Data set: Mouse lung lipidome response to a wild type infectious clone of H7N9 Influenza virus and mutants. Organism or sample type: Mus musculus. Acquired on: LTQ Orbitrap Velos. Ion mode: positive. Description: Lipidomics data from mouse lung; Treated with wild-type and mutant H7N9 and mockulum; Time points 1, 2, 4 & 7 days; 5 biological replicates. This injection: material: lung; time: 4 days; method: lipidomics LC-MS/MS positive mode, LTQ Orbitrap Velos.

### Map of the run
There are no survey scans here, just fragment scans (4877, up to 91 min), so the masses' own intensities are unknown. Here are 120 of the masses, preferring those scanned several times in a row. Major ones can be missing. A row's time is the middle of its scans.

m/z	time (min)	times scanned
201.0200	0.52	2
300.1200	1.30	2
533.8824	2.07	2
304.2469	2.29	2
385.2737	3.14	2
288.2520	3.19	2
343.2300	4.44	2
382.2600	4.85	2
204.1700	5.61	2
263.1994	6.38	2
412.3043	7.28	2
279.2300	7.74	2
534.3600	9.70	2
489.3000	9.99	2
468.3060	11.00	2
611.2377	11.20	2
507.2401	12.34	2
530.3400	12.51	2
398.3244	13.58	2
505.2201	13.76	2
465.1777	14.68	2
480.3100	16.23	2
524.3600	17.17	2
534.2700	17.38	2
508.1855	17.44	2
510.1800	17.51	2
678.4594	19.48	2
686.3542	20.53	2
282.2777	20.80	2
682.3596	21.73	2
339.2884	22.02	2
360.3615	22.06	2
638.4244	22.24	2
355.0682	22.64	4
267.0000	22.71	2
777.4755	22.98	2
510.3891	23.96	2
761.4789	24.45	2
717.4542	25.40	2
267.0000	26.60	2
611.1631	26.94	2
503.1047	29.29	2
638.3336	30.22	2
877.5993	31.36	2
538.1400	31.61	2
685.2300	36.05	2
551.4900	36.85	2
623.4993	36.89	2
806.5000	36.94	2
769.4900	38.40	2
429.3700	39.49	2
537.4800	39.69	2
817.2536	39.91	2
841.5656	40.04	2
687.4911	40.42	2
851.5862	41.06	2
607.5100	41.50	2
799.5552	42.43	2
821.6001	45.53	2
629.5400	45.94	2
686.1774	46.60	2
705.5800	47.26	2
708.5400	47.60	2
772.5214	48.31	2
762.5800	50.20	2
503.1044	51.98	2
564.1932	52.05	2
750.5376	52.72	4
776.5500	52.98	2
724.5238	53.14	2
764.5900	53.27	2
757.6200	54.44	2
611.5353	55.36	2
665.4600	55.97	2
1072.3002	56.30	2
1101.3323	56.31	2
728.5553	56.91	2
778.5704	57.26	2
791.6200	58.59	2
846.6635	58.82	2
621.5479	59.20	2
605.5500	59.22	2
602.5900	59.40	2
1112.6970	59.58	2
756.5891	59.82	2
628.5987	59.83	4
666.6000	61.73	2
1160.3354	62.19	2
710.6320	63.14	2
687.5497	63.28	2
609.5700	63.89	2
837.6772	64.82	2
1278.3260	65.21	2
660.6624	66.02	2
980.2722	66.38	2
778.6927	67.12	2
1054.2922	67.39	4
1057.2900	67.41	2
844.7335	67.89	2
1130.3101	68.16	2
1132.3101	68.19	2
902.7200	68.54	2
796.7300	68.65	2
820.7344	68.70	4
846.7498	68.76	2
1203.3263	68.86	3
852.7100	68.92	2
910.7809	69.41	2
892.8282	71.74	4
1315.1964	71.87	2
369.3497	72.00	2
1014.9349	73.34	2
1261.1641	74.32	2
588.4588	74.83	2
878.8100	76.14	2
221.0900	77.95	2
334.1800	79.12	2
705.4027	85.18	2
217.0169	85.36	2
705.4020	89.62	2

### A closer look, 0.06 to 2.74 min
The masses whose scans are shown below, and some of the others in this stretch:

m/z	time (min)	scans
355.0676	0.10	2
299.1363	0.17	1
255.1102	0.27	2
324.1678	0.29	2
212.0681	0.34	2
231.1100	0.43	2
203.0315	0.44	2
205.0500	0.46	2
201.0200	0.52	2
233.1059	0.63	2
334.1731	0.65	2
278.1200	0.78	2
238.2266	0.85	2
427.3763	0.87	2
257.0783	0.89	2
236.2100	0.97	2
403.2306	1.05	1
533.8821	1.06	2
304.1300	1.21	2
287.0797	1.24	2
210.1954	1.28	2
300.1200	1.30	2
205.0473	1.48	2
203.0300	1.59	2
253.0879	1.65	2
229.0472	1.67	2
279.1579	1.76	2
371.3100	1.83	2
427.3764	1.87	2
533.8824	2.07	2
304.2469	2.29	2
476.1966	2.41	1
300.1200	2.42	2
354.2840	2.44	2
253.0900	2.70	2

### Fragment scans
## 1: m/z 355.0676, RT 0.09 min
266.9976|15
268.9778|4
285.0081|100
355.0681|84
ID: Reads as siloxane background ion.

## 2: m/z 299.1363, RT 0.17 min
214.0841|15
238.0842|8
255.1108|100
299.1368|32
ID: Ranked ion formulas (unconfirmed): C17H19N2O3+, score 0.12.

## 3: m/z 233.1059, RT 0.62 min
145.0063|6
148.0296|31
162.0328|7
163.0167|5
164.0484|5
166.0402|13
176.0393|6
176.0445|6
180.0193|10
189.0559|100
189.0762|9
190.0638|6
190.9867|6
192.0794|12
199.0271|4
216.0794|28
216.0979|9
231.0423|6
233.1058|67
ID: Ranked ion formulas (unconfirmed): C16H13N2+, score 0.89; C8H17N4O2S+, score 0.11. Top candidate: [M+H]+ of C16H12N2. If C16H13N2+: peaks explained: 216.0794 C16H10N+, 192.0794 C14H10N+, 190.0638 C14H8N+. Neutral losses: NH3 to 216.0794.

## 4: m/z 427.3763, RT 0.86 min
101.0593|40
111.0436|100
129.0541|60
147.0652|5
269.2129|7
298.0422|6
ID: Likely formula C26H50O4 ([M+H]+, ion C26H51O4+). Likely class: Fatty Acyls.
Peaks:
- m/z 147.0652 C6H11O4+
- m/z 129.0541 C6H9O3+
- m/z 111.0436 C6H7O2+
- m/z 101.0593 C5H9O2+
Structure candidates for C26H50O4 [M+H]+, most likely first:
- bis(8-methylnonyl) hexanedioate, CC(C)CCCCCCCOC(=O)CCCCC(=O)OCCCCCCCC(C)C: 0.21
- didecyl hexanedioate, CCCCCCCCCCOC(=O)CCCCC(=O)OCCCCCCCCCC: 0.08
- bis(5-methyl-2-propan-2-ylhexyl) hexanedioate, CC(C)CCC(COC(=O)CCCCC(=O)OCC(CCC(C)C)C(C)C)C(C)C: 0.03
- other: 0.68

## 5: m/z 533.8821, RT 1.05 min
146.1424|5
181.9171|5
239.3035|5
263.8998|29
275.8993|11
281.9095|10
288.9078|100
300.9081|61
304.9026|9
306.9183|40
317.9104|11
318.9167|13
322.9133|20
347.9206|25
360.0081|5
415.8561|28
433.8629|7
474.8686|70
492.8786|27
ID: Reads as inorganic or metal-containing ion.

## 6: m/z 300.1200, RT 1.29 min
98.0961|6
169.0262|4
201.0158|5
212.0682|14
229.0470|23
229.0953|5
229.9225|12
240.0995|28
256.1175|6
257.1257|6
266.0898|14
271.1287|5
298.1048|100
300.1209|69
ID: Neutral losses: C2H4O2 to 240.0995. Small ions: 98.0961 C6H12N+.

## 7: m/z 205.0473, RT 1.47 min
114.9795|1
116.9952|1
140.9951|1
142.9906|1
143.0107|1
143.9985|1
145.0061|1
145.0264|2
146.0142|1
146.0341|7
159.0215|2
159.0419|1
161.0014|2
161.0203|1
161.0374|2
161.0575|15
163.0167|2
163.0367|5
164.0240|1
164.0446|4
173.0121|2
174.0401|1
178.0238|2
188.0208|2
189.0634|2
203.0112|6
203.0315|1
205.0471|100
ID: Neutral losses: NH3 to 188.0208, C2H2O to 163.0367, CO2 to 161.0575, C2H4O2 to 145.0264. Small ions: 174.0401 C7H4N5O+.

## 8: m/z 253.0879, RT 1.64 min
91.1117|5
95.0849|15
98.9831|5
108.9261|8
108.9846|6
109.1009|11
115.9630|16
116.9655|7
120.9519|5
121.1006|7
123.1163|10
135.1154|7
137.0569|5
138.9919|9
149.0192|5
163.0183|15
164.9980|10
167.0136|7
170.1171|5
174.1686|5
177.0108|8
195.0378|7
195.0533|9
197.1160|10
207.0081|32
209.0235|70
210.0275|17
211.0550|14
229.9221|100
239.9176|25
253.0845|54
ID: Small ions: 123.1163 C9H15+, 121.1006 C9H13+, 109.1009 C8H13+, 95.0849 C7H11+.

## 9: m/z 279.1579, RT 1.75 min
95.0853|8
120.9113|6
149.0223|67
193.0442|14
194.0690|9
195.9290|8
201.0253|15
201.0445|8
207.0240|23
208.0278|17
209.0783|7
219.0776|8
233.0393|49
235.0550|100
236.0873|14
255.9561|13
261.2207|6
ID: Best ion formula, uncertain: C16H23O4+. This scan alone may not settle the call.

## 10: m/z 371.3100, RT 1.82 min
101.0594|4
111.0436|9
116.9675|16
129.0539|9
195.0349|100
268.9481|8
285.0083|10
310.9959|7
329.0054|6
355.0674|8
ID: Small ions: 129.0539 C6H9O3+, 111.0436 C6H7O2+.

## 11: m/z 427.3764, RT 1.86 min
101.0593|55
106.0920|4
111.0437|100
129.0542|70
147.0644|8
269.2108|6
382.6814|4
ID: Likely formula C26H50O4 ([M+H]+, ion C26H51O4+). Likely class: Fatty Acyls.
Peaks:
- m/z 269.2108 C16H29O3+
- m/z 147.0644 C6H11O4+
- m/z 129.0542 C6H9O3+
- m/z 111.0437 C6H7O2+
- m/z 101.0593 C5H9O2+
Structure candidates for C26H50O4 [M+H]+, most likely first:
- bis(8-methylnonyl) hexanedioate, CC(C)CCCCCCCOC(=O)CCCCC(=O)OCCCCCCCC(C)C: 0.21
- didecyl hexanedioate, CCCCCCCCCCOC(=O)CCCCC(=O)OCCCCCCCCCC: 0.08
- bis(5-methyl-2-propan-2-ylhexyl) hexanedioate, CC(C)CCC(COC(=O)CCCCC(=O)OCC(CCC(C)C)C(C)C)C(C)C: 0.03
- other: 0.68

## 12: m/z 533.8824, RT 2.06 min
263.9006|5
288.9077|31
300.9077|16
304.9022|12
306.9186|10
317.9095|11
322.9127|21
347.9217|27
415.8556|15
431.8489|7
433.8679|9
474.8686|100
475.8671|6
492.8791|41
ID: Reads as inorganic or metal-containing ion.

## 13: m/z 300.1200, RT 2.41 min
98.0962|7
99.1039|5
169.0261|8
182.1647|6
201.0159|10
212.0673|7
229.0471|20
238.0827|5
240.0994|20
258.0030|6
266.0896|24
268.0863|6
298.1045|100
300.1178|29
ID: Neutral losses: C2H4O2 to 240.0994. Small ions: 98.0962 C6H12N+.

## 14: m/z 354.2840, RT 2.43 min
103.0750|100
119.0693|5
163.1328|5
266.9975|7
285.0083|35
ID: Small ions: 119.0693 C5H11O3+, 103.0750 C5H11O2+.

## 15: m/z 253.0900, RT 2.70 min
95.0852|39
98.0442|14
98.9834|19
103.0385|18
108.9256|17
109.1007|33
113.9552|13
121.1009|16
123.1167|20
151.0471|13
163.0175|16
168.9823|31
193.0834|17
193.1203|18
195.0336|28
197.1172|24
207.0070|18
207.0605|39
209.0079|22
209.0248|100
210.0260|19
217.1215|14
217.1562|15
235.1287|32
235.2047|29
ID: Small ions: 123.1167 C9H15+, 121.1009 C9H13+, 109.1007 C8H13+, 103.0385 C4H7O3+, 95.0852 C7H11+.

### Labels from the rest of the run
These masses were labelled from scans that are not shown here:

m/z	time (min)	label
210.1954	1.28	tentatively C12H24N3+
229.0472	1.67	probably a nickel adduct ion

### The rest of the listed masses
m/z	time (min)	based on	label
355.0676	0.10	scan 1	probably a siloxane background ion
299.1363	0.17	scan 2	not assigned
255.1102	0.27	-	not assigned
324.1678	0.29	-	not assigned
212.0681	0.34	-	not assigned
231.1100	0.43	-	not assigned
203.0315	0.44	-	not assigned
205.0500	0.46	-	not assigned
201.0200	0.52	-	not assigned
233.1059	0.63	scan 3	not assigned
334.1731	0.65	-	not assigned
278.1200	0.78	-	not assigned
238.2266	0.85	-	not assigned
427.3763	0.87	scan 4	probably C26H50O4 [M+H]+
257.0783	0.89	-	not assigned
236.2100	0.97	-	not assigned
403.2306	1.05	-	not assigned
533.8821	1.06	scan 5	probably an inorganic or metal-containing ion
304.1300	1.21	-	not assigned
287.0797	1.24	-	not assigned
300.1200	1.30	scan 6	not assigned
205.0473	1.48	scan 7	not assigned
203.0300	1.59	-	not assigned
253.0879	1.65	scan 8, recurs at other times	not assigned (perhaps background, or a peak's tail)
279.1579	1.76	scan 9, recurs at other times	tentatively C16H23O4+ (perhaps background, or a peak's tail)
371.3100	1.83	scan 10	not assigned
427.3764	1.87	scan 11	probably C26H50O4 [M+H]+
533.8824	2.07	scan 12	probably an inorganic or metal-containing ion
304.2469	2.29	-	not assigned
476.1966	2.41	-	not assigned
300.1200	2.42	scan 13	not assigned
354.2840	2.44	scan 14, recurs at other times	not assigned (perhaps background, or a peak's tail)
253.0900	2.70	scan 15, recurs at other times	not assigned (perhaps background, or a peak's tail)